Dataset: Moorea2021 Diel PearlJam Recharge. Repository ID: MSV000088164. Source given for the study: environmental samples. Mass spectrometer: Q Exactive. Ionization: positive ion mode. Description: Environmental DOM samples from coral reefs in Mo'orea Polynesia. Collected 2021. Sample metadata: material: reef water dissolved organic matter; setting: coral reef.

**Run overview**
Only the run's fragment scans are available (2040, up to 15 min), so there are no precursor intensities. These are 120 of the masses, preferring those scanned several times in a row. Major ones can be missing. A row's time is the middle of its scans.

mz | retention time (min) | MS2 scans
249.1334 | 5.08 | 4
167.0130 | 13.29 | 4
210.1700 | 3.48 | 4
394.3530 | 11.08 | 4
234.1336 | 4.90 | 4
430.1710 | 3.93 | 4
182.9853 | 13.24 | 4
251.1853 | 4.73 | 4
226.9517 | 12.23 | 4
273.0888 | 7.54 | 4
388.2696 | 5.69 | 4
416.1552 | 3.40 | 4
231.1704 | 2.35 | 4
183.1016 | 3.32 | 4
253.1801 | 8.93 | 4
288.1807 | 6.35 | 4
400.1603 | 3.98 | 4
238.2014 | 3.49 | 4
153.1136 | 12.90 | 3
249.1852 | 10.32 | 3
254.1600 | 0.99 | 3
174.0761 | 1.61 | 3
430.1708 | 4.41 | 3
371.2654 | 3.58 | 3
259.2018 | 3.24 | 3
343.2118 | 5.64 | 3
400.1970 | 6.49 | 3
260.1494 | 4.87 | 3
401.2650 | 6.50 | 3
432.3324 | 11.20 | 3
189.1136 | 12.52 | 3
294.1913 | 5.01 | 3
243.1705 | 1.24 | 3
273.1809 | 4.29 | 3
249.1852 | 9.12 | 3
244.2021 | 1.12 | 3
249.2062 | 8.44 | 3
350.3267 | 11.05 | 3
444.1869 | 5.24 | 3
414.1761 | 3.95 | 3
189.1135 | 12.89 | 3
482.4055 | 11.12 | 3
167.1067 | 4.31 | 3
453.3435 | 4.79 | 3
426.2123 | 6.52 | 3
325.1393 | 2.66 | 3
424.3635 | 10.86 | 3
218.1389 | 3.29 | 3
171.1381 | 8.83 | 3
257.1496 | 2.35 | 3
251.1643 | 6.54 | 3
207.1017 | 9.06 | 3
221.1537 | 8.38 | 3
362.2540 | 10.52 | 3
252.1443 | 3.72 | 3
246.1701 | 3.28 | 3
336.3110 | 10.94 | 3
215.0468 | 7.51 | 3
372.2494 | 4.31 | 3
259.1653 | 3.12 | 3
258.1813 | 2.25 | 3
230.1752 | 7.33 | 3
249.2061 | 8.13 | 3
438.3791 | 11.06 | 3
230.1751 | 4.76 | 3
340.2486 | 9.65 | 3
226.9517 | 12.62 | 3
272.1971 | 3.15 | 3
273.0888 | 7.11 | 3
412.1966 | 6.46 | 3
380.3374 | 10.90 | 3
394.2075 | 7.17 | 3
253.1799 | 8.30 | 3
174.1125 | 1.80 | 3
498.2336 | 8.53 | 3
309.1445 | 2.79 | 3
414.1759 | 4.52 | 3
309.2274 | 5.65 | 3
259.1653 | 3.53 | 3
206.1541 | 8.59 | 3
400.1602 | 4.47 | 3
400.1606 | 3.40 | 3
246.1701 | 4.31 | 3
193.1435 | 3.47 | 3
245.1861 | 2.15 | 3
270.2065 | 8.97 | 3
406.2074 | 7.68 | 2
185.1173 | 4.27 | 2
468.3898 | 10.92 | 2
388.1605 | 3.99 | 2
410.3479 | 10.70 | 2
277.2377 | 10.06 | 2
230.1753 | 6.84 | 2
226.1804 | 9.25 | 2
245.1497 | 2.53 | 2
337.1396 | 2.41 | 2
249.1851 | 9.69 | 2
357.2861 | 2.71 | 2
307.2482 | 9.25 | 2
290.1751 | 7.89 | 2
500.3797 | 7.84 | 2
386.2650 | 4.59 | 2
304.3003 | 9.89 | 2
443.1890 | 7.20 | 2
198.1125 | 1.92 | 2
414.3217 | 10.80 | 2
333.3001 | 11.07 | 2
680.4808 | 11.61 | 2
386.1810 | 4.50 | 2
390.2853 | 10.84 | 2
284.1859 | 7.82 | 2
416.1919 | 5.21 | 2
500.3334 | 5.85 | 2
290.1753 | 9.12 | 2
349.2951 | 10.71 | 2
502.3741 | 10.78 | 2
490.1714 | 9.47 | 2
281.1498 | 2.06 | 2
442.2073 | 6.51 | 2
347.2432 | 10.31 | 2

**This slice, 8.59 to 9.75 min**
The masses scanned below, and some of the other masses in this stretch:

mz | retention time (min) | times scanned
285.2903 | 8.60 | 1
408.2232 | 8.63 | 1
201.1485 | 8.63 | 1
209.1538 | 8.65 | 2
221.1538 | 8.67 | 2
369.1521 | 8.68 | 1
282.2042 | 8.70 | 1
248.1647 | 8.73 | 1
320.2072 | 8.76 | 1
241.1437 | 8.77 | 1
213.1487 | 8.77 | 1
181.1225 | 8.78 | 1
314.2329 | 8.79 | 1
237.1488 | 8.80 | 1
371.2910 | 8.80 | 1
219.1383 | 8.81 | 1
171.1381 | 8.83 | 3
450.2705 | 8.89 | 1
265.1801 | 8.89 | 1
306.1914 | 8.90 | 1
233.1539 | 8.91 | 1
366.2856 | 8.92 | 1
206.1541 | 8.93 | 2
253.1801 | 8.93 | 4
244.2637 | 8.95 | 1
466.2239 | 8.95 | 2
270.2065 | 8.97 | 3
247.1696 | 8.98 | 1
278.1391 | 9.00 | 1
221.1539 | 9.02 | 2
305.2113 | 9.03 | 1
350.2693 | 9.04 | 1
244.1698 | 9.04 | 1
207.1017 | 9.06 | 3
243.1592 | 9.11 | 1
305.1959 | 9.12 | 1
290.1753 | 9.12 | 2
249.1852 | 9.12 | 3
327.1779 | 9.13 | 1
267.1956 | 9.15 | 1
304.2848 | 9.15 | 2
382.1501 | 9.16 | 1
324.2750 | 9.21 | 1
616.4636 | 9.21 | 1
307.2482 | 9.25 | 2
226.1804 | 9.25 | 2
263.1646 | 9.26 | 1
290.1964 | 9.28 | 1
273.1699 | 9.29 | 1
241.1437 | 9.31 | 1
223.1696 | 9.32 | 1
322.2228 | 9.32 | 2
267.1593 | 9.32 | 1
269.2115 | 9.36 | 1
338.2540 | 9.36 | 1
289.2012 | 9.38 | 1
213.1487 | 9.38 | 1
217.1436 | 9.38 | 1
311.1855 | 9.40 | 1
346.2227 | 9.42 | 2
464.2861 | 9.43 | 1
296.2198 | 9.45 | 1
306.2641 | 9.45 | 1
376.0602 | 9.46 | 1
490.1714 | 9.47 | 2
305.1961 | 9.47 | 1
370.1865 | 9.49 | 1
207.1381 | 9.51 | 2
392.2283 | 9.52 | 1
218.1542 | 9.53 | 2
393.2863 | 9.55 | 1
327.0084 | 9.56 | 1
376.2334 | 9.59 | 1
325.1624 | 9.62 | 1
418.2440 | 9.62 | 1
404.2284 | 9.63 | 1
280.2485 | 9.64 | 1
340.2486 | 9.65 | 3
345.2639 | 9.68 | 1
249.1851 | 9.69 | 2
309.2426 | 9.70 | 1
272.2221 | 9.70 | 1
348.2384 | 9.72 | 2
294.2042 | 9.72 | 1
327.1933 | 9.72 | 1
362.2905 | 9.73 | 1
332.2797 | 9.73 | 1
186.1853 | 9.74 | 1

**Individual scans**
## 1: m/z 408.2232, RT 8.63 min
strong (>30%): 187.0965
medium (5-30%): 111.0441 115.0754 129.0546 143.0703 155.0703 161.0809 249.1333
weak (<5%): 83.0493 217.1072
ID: Likely formula C18H30O9 ([M+NH4]+, ion C18H34NO9+). (p = 0.99). Class: Carboxylic acids and derivatives.
Peak formulas, by exact mass:
- 83.0493 C5H7O+
- 111.0441 C6H7O2+
- 115.0754 C6H11O2+
- 129.0546 C6H9O3+
- 143.0703 C7H11O3+
- 155.0703 C8H11O3+
- 161.0809 C7H13O4+
- 187.0965 C9H15O4+
- 217.1072 C10H17O5+
- 249.1333 C11H21O6+
Chance of each structure for C18H30O9 [M+NH4]+:
- COC(=O)CCCCC(=O)OCCOCCOC(=O)CCCCC(=O)OC (in silico) (0.16)
- CCCC(C(=O)OC)C(=O)OCCOCCOC(=O)C(CCC)C(=O)OC (0.05)
- COC(=O)C(C(=O)OCCOCCOC(=O)C(C(=O)OC)C(C)C)C(C)C (0.05)
- something else (0.74)

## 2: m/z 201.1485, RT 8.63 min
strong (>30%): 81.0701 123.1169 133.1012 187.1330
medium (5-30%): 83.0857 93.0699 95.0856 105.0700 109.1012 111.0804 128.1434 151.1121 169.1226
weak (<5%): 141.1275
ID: Likely formula C11H20O3 ([M+H]+, ion C11H21O3+). (p = 0.99).
Peak formulas, by exact mass:
- 81.0701 C6H9+
- 83.0857 C6H11+
- 93.0699 C7H9+
- 95.0856 C7H11+
- 105.0700 C8H9+
- 109.1012 C8H13+
- 111.0804 C7H11O+
- 123.1169 C9H15+
- 133.1012 C10H13+
- 141.1275 C9H17O+
- 151.1121 C10H15O+
- 169.1226 C10H17O2+
- 187.1330 C10H19O3+
Chance of each structure for C11H20O3 [M+H]+:
- Methyl 9-oxodecanoate, COC(=O)CCCCCCCC(C)=O (0.43)
- methyl (2S,4S,6R)-2,4,6-trimethyl-7-oxoheptanoate, COC(=O)C(C)CC(C)CC(C)C=O (0.05)
- something else (0.52)

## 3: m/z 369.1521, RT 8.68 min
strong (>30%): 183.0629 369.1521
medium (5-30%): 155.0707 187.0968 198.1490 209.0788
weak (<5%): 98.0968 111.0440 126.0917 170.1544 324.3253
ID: Likely formula C16H26O8 ([M+Na]+, ion C16H26NaO8+). (p = 0.95).
Peak formulas, by exact mass:
- 111.0440 C6H7O2+
- 155.0707 C8H11O3+
- 183.0629 C7H12NaO4+
- 187.0968 C9H15O4+
- 209.0788 C9H14NaO4+
- 369.1521 precursor
Chance of each structure for C16H26O8 [M+Na]+:
- COC(=O)CCCCC(=O)OCCOC(=O)CCCCC(=O)OC (in silico) (0.14)
- COC(=O)CCCCC(=O)COCOC(=O)CCCCC(=O)OC (0.06)
- something else (0.80)

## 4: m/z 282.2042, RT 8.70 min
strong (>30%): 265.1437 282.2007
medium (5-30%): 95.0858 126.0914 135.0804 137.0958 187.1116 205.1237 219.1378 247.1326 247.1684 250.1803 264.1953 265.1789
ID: Mass differences fit NH3 to 265.1789. Low-mass fragments fit 137.0958 C9H13O+.

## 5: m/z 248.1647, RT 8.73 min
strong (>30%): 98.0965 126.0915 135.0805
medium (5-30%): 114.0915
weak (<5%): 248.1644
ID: Ion formula C15H22NO2+; adduct and structure open. (p = 0.99).
Peak formulas, by exact mass:
- 98.0965 C6H12N+
- 114.0915 C6H12NO+
- 126.0915 C7H12NO+
- 135.0805 C9H11O+
- 248.1644 precursor

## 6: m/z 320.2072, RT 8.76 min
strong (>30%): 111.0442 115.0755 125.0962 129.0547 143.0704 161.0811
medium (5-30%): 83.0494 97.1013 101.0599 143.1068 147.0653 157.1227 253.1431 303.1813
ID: Ion formula C15H30NO6+; adduct and structure open. (p = 1.00).
Peak formulas, by exact mass:
- 83.0494 C5H7O+
- 97.1013 C7H13+
- 101.0599 C5H9O2+
- 111.0442 C6H7O2+
- 115.0755 C6H11O2+
- 125.0962 C8H13O+
- 129.0547 C6H9O3+
- 143.0704 C7H11O3+
- 143.1068 C8H15O2+
- 147.0653 C6H11O4+
- 157.1227 C9H17O2+
- 161.0811 C7H13O4+
- 253.1431 C14H21O4+
- 303.1813 C15H27O6+

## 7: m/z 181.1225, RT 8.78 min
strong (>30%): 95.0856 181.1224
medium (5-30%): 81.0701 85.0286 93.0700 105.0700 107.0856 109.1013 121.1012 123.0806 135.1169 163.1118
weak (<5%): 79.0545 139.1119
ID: Ion formula C11H17O2+; adduct and structure open. (p = 1.00).
Peak formulas, by exact mass:
- 79.0545 C6H7+
- 81.0701 C6H9+
- 85.0286 C4H5O2+
- 93.0700 C7H9+
- 95.0856 C7H11+
- 105.0700 C8H9+
- 107.0856 C8H11+
- 109.1013 C8H13+
- 121.1012 C9H13+
- 123.0806 C8H11O+
- 135.1169 C10H15+
- 139.1119 C9H15O+
- 163.1118 C11H15O+
- 181.1224 precursor

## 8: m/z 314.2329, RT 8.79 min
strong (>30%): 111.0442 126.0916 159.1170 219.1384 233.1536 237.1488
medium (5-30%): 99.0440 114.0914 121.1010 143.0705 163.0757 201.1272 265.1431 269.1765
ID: Ion formula C17H32NO4+; adduct and structure open. (p = 0.91).
Peak formulas, by exact mass:
- 99.0440 C5H7O2+
- 111.0442 C6H7O2+
- 121.1010 C9H13+
- 143.0705 C7H11O3+
- 159.1170 C12H15+
- 163.0757 C10H11O2+
- 201.1272 C14H17O+
- 219.1384 C14H19O2+
- 233.1536 C15H21O2+
- 237.1488 C14H21O3+

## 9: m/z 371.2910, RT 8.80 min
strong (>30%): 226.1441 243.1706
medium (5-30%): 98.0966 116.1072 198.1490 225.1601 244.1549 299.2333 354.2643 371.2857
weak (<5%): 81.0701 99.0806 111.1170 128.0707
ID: Ion formula C20H39N2O4+; adduct and structure open. (p = 0.96).
Peak formulas, by exact mass:
- 81.0701 C6H9+
- 98.0966 C6H12N+
- 99.0806 C6H11O+
- 111.1170 C8H15+
- 116.1072 C6H14NO+
- 128.0707 C6H10NO2+
- 198.1490 C11H20NO2+
- 225.1601 C12H21N2O2+
- 226.1441 C12H20NO3+
- 243.1706 C12H23N2O3+
- 244.1549 C12H22NO4+
- 299.2333 C16H31N2O3+
- 354.2643 C20H36NO4+

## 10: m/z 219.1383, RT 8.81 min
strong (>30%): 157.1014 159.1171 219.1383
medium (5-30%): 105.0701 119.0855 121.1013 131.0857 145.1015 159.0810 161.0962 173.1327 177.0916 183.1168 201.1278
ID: Ion formula C14H19O2+; adduct and structure open. (p = 1.00).
Peak formulas, by exact mass:
- 105.0701 C8H9+
- 119.0855 C9H11+
- 121.1013 C9H13+
- 131.0857 C10H11+
- 145.1015 C11H13+
- 157.1014 C12H13+
- 159.0810 C11H11O+
- 159.1171 C12H15+
- 161.0962 C11H13O+
- 173.1327 C13H17+
- 177.0916 C11H13O2+
- 183.1168 C14H15+
- 201.1278 C14H17O+
- 219.1383 precursor

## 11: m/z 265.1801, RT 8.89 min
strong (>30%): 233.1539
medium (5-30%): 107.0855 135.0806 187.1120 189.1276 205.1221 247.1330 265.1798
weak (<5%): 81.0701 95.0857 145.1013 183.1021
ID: Ion formula C16H25O3+; adduct and structure open. (p = 1.00).
Peak formulas, by exact mass:
- 81.0701 C6H9+
- 95.0857 C7H11+
- 107.0855 C8H11+
- 135.0806 C9H11O+
- 145.1013 C11H13+
- 183.1021 C10H15O3+
- 187.1120 C13H15O+
- 189.1276 C13H17O+
- 205.1221 C13H17O2+
- 233.1539 C15H21O2+
- 265.1798 precursor

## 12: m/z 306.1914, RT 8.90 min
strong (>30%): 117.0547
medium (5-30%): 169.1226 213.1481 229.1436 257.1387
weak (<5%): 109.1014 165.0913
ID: Likely formula C14H24O6 ([M+NH4]+, ion C14H28NO6+). (p = 0.95).
Peak formulas, by exact mass:
- 109.1014 C8H13+
- 117.0547 C5H9O3+
- 165.0913 C10H13O2+
- 169.1226 C10H17O2+
- 213.1481 C12H21O3+
- 229.1436 C12H21O4+
- 257.1387 C13H21O5+

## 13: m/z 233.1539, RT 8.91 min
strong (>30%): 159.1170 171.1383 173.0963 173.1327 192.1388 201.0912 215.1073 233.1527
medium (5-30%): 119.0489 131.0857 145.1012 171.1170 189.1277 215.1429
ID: Ion formula C15H21O2+; adduct and structure open. (p = 1.00).
Peak formulas, by exact mass:
- 119.0489 C8H7O+
- 131.0857 C10H11+
- 145.1012 C11H13+
- 159.1170 C12H15+
- 171.1170 C13H15+
- 173.0963 C12H13O+
- 173.1327 C13H17+
- 189.1277 C13H17O+
- 215.1429 C15H19O+
- 233.1527 precursor

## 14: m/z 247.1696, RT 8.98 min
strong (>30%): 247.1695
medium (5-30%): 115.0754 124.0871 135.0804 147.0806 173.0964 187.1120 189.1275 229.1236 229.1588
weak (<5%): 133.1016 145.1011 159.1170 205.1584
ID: Ion formula C16H23O2+; adduct and structure open. (p = 1.00).
Peak formulas, by exact mass:
- 115.0754 C6H11O2+
- 133.1016 C10H13+
- 135.0804 C9H11O+
- 145.1011 C11H13+
- 147.0806 C10H11O+
- 159.1170 C12H15+
- 173.0964 C12H13O+
- 187.1120 C13H15O+
- 189.1275 C13H17O+
- 205.1584 C14H21O+
- 229.1588 C16H21O+
- 247.1695 precursor

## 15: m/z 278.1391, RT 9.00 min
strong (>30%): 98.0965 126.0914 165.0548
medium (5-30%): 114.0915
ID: Ion formula C15H20NO4+; adduct and structure open. (p = 0.99).
Peak formulas, by exact mass:
- 98.0965 C6H12N+
- 114.0915 C6H12NO+
- 126.0914 C7H12NO+
- 165.0548 C9H9O3+

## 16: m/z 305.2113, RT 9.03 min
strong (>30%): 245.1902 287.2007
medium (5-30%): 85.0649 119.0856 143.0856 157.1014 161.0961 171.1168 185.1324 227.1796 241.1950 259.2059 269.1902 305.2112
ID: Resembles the [M+H]+ spectrum of hydroxyprogesterone (CC(=O)C1(O)CCC2C3CCC4=CC(=O)CCC4(C)C3CCC21C, m/z 331.2268); the precursor differs by -C2H2. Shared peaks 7, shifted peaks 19. So [M+H]+ of C19H28O3. The scaffold is a hypothesis.
Peak formulas, by exact mass:
- 119.0856 C9H11+
- 157.1014 C12H13+
- 171.1168 C13H15+
- 185.1324 C14H17+
- 227.1796 C17H23+
- 241.1950 C18H25+
- 245.1902 C17H25O+
- 259.2059 C18H27O+
- 269.1902 C19H25O+
- 287.2007 C19H27O2+
- 305.2112 precursor

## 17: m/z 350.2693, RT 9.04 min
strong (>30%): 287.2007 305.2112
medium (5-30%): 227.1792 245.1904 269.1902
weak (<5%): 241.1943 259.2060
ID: Ion formula C21H36NO3+; adduct and structure open. (p = 1.00).
Peak formulas, by exact mass:
- 245.1904 C17H25O+
- 259.2060 C18H27O+
- 269.1902 C19H25O+
- 287.2007 C19H27O2+
- 305.2112 C19H29O3+

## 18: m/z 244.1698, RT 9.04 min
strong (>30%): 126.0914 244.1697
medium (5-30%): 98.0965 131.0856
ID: Ion formula C16H22NO+; adduct and structure open. (p = 0.98).
Peak formulas, by exact mass:
- 98.0965 C6H12N+
- 126.0914 C7H12NO+
- 131.0856 C10H11+
- 244.1697 precursor

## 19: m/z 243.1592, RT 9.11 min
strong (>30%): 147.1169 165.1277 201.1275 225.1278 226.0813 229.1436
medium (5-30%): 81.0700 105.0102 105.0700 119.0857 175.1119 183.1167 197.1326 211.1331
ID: Likely formula C13H22O4 ([M+H]+, ion C13H23O4+). (p = 0.92).
Peak formulas, by exact mass:
- 81.0700 C6H9+
- 105.0700 C8H9+
- 119.0857 C9H11+
- 147.1169 C11H15+
- 165.1277 C11H17O+
- 175.1119 C12H15O+
- 211.1331 C12H19O3+
- 229.1436 C12H21O4+

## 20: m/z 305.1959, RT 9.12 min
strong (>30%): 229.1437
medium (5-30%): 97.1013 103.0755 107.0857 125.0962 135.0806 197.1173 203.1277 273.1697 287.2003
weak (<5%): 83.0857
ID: Tentatively bis(2-methoxyethyl) nonanedioate, COCCOC(=O)CCCCCCCC(=O)OCCOC or a related isomer (C15H28O6, [M+H]+). (p = 0.52).
Peak formulas, by exact mass:
- 83.0857 C6H11+
- 97.1013 C7H13+
- 103.0755 C5H11O2+
- 107.0857 C8H11+
- 125.0962 C8H13O+
- 135.0806 C9H11O+
- 203.1277 C10H19O4+
- 229.1437 C12H21O4+
- 273.1697 C14H25O5+
Chance of each structure for C15H28O6 [M+H]+:
- bis(2-methoxyethyl) nonanedioate, COCCOC(=O)CCCCCCCC(=O)OCCOC (0.27)
- COCCOCCOC(=O)CCCCCCCCC(=O)O (in silico) (0.04)
- something else (0.69)

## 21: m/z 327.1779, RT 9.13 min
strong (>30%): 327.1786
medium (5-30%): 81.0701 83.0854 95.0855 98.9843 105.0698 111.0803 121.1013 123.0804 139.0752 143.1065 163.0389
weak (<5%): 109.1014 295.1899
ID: Appears at about the same time as scan 20, and together they fit one molecule, C15H28O6, as [M+H]+ there and [M+Na]+ here. That would make the ion C15H28NaO6+.
Peak formulas, by exact mass:
- 81.0701 C6H9+
- 83.0854 C6H11+
- 95.0855 C7H11+
- 105.0698 C8H9+
- 109.1014 C8H13+
- 111.0803 C7H11O+
- 121.1013 C9H13+
- 123.0804 C8H11O+
- 139.0752 C8H11O2+
- 143.1065 C8H15O2+
- 327.1786 precursor

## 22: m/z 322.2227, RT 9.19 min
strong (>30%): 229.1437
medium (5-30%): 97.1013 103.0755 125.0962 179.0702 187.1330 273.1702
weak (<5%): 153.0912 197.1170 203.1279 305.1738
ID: Likely formula C15H28O6 ([M+NH4]+, ion C15H32NO6+). (p = 0.98).
Peak formulas, by exact mass:
- 97.1013 C7H13+
- 103.0755 C5H11O2+
- 125.0962 C8H13O+
- 153.0912 C9H13O2+
- 187.1330 C10H19O3+
- 203.1279 C10H19O4+
- 229.1437 C12H21O4+
- 273.1702 C14H25O5+
Chance of each structure for C15H28O6 [M+NH4]+:
- bis(2-methoxyethyl) nonanedioate, COCCOC(=O)CCCCCCCC(=O)OCCOC (0.09)
- COCCOCCOC(=O)CCCCCCCCC(=O)O (in silico) (0.06)
- COCCOCCOC(=O)CCCCCCCC(=O)OC (in silico) (0.04)
- something else (0.81)

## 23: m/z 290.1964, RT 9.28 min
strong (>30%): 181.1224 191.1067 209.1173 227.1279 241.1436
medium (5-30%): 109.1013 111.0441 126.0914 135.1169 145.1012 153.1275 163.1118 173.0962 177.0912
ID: Ion formula C14H28NO5+; adduct and structure open. (p = 1.00).
Peak formulas, by exact mass:
- 109.1013 C8H13+
- 111.0441 C6H7O2+
- 135.1169 C10H15+
- 145.1012 C11H13+
- 153.1275 C10H17O+
- 163.1118 C11H15O+
- 173.0962 C12H13O+
- 177.0912 C11H13O2+
- 181.1224 C11H17O2+
- 191.1067 C12H15O2+
- 209.1173 C12H17O3+
- 227.1279 C12H19O4+
- 241.1436 C13H21O4+

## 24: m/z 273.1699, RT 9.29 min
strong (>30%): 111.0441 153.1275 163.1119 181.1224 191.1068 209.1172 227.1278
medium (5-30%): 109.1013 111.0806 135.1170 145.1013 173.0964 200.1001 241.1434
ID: Likely formula C14H24O5 ([M+H]+, ion C14H25O5+). (p = 1.00).
Peak formulas, by exact mass:
- 109.1013 C8H13+
- 111.0441 C6H7O2+
- 111.0806 C7H11O+
- 135.1170 C10H15+
- 145.1013 C11H13+
- 153.1275 C10H17O+
- 163.1119 C11H15O+
- 173.0964 C12H13O+
- 181.1224 C11H17O2+
- 191.1068 C12H15O2+
- 209.1172 C12H17O3+
- 227.1278 C12H19O4+
- 241.1434 C13H21O4+

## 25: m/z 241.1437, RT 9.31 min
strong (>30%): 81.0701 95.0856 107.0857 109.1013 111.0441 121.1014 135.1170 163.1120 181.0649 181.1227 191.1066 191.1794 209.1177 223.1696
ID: Likely formula C13H20O4 ([M+H]+, ion C13H21O4+). (p = 0.76).
Peak formulas, by exact mass:
- 81.0701 C6H9+
- 95.0856 C7H11+
- 107.0857 C8H11+
- 109.1013 C8H13+
- 111.0441 C6H7O2+
- 121.1014 C9H13+
- 135.1170 C10H15+
- 163.1120 C11H15O+
- 181.1227 C11H17O2+
- 191.1066 C12H15O2+
- 209.1177 C12H17O3+
Chance of each structure for C13H20O4 [M+H]+:
- methyl 7-(2-methyl-5-oxo-2H-furan-4-yl)heptanoate, COC(=O)CCCCCCC1=CC(C)OC1=O (0.09)
- CCCCCCC1OC(=O)C(C)=C1C(=O)OC (in silico) (0.07)
- something else (0.84)

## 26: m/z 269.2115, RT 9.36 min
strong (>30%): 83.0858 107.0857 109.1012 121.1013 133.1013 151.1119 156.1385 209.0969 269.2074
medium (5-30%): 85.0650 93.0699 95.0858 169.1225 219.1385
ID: Ion formula C16H29O3+; adduct and structure open. This scan alone may not settle the call. (p = 0.92).
Peak formulas, by exact mass:
- 83.0858 C6H11+
- 85.0650 C5H9O+
- 93.0699 C7H9+
- 95.0858 C7H11+
- 107.0857 C8H11+
- 109.1012 C8H13+
- 121.1013 C9H13+
- 133.1013 C10H13+
- 151.1119 C10H15O+
- 169.1225 C10H17O2+

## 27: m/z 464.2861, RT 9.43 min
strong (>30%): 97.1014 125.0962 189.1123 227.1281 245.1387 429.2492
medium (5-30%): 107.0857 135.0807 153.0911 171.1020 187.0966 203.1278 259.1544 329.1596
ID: Likely formula C22H38O9 ([M+NH4]+, ion C22H42NO9+). (p = 0.99).
Peak formulas, by exact mass:
- 97.1014 C7H13+
- 107.0857 C8H11+
- 125.0962 C8H13O+
- 135.0807 C9H11O+
- 153.0911 C9H13O2+
- 171.1020 C9H15O3+
- 187.0966 C9H15O4+
- 189.1123 C9H17O4+
- 203.1278 C10H19O4+
- 227.1281 C12H19O4+
- 245.1387 C12H21O5+
- 259.1544 C13H23O5+
- 429.2492 C22H37O8+
Chance of each structure for C22H38O9 [M+NH4]+:
- COC(=O)CCCCCCCC(=O)OCC(O)COC(=O)CCCCCCCC(=O)O (in silico) (0.05)
- COC(=O)CCCCCCCC(=O)OC(CO)COC(=O)CCCCCCCC(=O)O (in silico) (0.04)
- COC(=O)CCCCCCCC(=O)OCC(CO)OC(=O)CCCCCCCC(=O)O (in silico) (0.04)
- something else (0.87)

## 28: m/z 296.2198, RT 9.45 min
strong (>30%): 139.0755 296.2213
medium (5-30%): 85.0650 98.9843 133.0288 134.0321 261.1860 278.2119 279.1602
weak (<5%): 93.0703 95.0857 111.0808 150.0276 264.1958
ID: Low-mass fragments fit 95.0857 C7H11+, 93.0703 C7H9+, 85.0650 C5H9O+.

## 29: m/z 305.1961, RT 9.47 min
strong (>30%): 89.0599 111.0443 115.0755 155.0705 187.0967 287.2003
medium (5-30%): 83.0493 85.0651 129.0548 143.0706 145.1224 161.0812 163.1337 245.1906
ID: Likely formula C15H28O6 ([M+H]+, ion C15H29O6+). (p = 0.99).
Peak formulas, by exact mass:
- 83.0493 C5H7O+
- 85.0651 C5H9O+
- 89.0599 C4H9O2+
- 111.0443 C6H7O2+
- 115.0755 C6H11O2+
- 129.0548 C6H9O3+
- 143.0706 C7H11O3+
- 145.1224 C8H17O2+
- 155.0705 C8H11O3+
- 161.0812 C7H13O4+
- 163.1337 C8H19O3+
- 187.0967 C9H15O4+

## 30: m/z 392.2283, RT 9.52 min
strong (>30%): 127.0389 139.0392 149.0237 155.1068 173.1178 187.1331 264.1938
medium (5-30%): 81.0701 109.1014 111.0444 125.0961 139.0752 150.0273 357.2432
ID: Best ion formula, uncertain: C18H34NO8+. (p = 0.57).
Peak formulas, by exact mass:
- 81.0701 C6H9+
- 109.1014 C8H13+
- 111.0444 C6H7O2+
- 125.0961 C8H13O+
- 127.0389 C6H7O3+
- 139.0392 C7H7O3+
- 139.0752 C8H11O2+
- 149.0237 C8H5O3+
- 155.1068 C9H15O2+
- 173.1178 C9H17O3+
- 187.1331 C10H19O3+

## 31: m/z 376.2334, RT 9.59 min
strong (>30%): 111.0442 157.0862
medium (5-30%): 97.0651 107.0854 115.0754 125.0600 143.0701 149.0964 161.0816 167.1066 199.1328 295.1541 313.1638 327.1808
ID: Likely formula C18H30O7 ([M+NH4]+, ion C18H34NO7+). (p = 0.95).
Peak formulas, by exact mass:
- 97.0651 C6H9O+
- 107.0854 C8H11+
- 111.0442 C6H7O2+
- 115.0754 C6H11O2+
- 125.0600 C7H9O2+
- 143.0701 C7H11O3+
- 149.0964 C10H13O+
- 157.0862 C8H13O3+
- 161.0816 C7H13O4+
- 167.1066 C10H15O2+
- 199.1328 C11H19O3+
- 295.1541 C16H23O5+
- 327.1808 C17H27O6+

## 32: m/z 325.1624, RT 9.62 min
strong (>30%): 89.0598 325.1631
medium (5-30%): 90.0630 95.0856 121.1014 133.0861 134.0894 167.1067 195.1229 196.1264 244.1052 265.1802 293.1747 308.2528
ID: Likely formula C15H26O6 ([M+Na]+, ion C15H26NaO6+). This ion alone may not settle the call. (p = 0.86).
Peak formulas, by exact mass:
- 89.0598 C4H9O2+
- 95.0856 C7H11+
- 121.1014 C9H13+
- 133.0861 C6H13O3+
- 167.1067 C10H15O2+
- 195.1229 C8H19O5+
- 325.1631 precursor

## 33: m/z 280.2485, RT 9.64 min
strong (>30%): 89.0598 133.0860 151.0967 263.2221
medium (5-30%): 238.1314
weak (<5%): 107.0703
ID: Likely formula C14H30O4 ([M+NH4]+, ion C14H34NO4+). (p = 0.99). Class: Organooxygen compounds.
Peak formulas, by exact mass:
- 107.0703 C4H11O3+
- 151.0967 C6H15O4+
- 263.2221 C14H31O4+
Chance of each structure for C14H30O4 [M+NH4]+:
- 2-[2-(2-octoxyethoxy)ethoxy]ethanol, CCCCCCCCOCCOCCOCCO (0.43)
- something else (0.57)

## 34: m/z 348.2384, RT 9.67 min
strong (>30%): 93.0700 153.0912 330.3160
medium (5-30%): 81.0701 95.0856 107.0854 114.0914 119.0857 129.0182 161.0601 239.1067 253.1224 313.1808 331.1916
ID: Best ion formula, uncertain: C17H34NO6+. (p = 0.59).
Peak formulas, by exact mass:
- 81.0701 C6H9+
- 93.0700 C7H9+
- 95.0856 C7H11+
- 107.0854 C8H11+
- 114.0914 C6H12NO+
- 119.0857 C9H11+
- 129.0182 C5H5O4+
- 153.0912 C9H13O2+
- 161.0601 C10H9O2+

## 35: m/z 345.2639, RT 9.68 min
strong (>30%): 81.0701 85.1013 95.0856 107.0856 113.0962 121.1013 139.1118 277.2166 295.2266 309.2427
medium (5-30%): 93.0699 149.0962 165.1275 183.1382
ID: Tentatively the lipid FA 18:1;O3 methyl ester (C19H36O5, [M+H]+). (p = 0.54).
Peak formulas, by exact mass:
- 81.0701 C6H9+
- 85.1013 C6H13+
- 93.0699 C7H9+
- 95.0856 C7H11+
- 107.0856 C8H11+
- 113.0962 C7H13O+
- 121.1013 C9H13+
- 139.1118 C9H15O+
- 149.0962 C10H13O+
- 165.1275 C11H17O+
- 183.1382 C11H19O2+
- 277.2166 C18H29O2+
- 295.2266 C18H31O3+
- 309.2427 C19H33O3+

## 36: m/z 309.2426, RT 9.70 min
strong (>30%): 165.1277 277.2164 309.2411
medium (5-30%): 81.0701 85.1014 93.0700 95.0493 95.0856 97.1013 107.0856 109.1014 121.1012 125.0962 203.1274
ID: Comes out with scan 35, and the two masses fit one molecule, C19H36O5, as [M+H]+ there and [M+H-2H2O]+ here. So this ion is probably C19H33O3+.
Peak formulas, by exact mass:
- 81.0701 C6H9+
- 85.1014 C6H13+
- 93.0700 C7H9+
- 95.0493 C6H7O+
- 95.0856 C7H11+
- 97.1013 C7H13+
- 107.0856 C8H11+
- 109.1014 C8H13+
- 121.1012 C9H13+
- 125.0962 C8H13O+
- 165.1277 C11H17O+
- 277.2164 C18H29O2+
- 309.2411 precursor

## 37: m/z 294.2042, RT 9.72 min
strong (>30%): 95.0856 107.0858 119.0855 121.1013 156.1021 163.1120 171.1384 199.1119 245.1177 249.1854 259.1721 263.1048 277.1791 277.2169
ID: Ion formula C15H29NNaO3+; adduct and structure open. This ion alone may not settle the call. (p = 0.98).
Peak formulas, by exact mass:
- 95.0856 C7H11+
- 107.0858 C8H11+
- 119.0855 C9H11+
- 121.1013 C9H13+
- 156.1021 C8H14NO2+
- 171.1384 C10H19O2+

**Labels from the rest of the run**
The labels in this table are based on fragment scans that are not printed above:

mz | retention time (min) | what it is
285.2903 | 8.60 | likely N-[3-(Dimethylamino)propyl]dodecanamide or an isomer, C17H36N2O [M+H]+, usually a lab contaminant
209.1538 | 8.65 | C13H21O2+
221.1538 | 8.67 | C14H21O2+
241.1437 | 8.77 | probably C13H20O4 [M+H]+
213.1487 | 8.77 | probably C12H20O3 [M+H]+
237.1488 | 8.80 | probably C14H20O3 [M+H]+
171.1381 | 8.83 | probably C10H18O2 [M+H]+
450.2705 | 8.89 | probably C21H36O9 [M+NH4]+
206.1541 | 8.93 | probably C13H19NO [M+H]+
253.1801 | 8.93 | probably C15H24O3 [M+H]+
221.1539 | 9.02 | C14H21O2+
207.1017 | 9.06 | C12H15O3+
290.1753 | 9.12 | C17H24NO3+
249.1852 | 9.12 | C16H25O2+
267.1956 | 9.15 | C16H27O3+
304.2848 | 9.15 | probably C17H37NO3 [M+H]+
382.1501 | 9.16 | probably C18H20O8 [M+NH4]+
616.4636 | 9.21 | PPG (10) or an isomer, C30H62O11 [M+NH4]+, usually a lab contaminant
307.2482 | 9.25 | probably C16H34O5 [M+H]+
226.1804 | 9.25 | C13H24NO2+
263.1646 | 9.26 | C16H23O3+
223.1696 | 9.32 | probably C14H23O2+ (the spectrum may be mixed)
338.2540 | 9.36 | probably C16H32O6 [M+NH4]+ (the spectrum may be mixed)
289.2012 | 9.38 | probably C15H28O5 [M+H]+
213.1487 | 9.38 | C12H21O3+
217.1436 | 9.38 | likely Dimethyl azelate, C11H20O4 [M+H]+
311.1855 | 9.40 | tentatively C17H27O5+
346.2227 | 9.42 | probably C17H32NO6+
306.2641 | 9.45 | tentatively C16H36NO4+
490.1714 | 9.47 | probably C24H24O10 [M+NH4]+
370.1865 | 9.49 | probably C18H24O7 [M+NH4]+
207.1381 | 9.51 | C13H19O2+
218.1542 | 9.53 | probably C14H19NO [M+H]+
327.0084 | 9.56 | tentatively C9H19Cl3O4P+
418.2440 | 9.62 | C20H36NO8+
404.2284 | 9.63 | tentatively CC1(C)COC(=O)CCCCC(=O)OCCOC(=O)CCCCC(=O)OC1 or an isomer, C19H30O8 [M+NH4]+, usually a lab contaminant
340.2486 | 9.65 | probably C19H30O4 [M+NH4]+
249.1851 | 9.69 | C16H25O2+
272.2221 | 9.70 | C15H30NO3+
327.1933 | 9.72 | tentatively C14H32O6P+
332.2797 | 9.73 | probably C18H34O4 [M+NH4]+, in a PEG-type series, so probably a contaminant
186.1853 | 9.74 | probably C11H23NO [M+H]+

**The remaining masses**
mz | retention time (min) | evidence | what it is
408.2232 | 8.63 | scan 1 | probably C18H30O9 [M+NH4]+
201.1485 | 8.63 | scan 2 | probably C11H20O3 [M+H]+
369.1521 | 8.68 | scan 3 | probably C16H26O8 [M+Na]+
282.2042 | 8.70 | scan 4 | unknown
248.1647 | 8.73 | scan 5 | C15H22NO2+
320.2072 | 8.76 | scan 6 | C15H30NO6+
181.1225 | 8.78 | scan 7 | C11H17O2+
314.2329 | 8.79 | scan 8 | C17H32NO4+
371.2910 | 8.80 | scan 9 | C20H39N2O4+
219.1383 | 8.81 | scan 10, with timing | probably [M+H-H2O]+ of the molecule that gives 237.1488 (C14H20O3)
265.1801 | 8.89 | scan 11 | C16H25O3+
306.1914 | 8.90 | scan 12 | probably C14H24O6 [M+NH4]+
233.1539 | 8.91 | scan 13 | C15H21O2+
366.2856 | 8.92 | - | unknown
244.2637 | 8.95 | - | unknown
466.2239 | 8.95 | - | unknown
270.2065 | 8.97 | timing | probably [M+NH4]+ of the molecule that gives 253.1801 (C15H24O3)
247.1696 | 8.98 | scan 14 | C16H23O2+
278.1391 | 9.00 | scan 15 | C15H20NO4+
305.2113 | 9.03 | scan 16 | probably C19H28O3 [M+H]+
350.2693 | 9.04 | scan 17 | C21H36NO3+
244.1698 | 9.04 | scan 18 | C16H22NO+
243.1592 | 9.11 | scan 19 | probably C13H22O4 [M+H]+
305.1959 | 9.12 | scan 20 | tentatively bis(2-methoxyethyl) nonanedioate or an isomer, C15H28O6 [M+H]+
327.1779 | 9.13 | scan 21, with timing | probably [M+Na]+ of the molecule that gives 305.1959 (tentatively bis(2-methoxyethyl) nonanedioate or an isomer)
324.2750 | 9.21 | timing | probably [M+NH4]+ of the molecule that gives 307.2482 (C16H34O5)
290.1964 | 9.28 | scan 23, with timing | probably [M+NH4]+ of the molecule that gives 273.1699 (C14H24O5)
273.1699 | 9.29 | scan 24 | probably C14H24O5 [M+H]+
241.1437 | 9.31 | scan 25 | probably C13H20O4 [M+H]+
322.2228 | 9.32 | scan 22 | probably C15H28O6 [M+NH4]+
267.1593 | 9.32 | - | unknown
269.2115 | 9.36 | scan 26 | probably C16H29O3+
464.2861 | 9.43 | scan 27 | probably C22H38O9 [M+NH4]+
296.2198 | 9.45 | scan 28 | unknown
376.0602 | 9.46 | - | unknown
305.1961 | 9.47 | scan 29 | probably C15H28O6 [M+H]+
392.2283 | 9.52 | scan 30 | tentatively C18H34NO8+
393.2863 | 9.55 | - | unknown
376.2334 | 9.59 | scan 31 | probably C18H30O7 [M+NH4]+
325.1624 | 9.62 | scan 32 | probably C15H26O6 [M+Na]+
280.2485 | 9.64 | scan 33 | probably C14H30O4 [M+NH4]+
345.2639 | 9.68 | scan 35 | tentatively FA 18:1;O3 methyl ester, C19H36O5 [M+H]+
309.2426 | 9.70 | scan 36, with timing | probably [M+H-2H2O]+ of the molecule that gives 345.2639 (tentatively FA 18:1;O3 methyl ester)
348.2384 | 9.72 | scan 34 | tentatively C17H34NO6+
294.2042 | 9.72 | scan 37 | probably C15H29NNaO3+
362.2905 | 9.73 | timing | probably [M+NH4]+ of the molecule that gives 345.2639 (tentatively FA 18:1;O3 methyl ester)

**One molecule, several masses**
- At 8.80 min, 2 masses probably come from one molecule, C14H20O3: 237.1488 [M+H]+ and 219.1383 [M+H-H2O]+.
- At 8.93 min, 2 masses probably come from one molecule, C15H24O3: 253.1801 [M+H]+ and 270.2065 [M+NH4]+.
- At 9.12 min, 2 masses probably come from one molecule, tentatively bis(2-methoxyethyl) nonanedioate or an isomer (C15H28O6): 305.1959 [M+H]+ and 327.1779 [M+Na]+.
- At 9.25 min, 2 masses probably come from one molecule, C16H34O5: 307.2482 [M+H]+ and 324.2750 [M+NH4]+.
- At 9.29 min, 2 masses probably come from one molecule, C14H24O5: 273.1699 [M+H]+ and 290.1964 [M+NH4]+.
- At 9.68 min, 3 masses probably come from one molecule, tentatively FA 18:1;O3 methyl ester (C19H36O5): 345.2639 [M+H]+, 362.2905 [M+NH4]+ and 309.2426 [M+H-2H2O]+.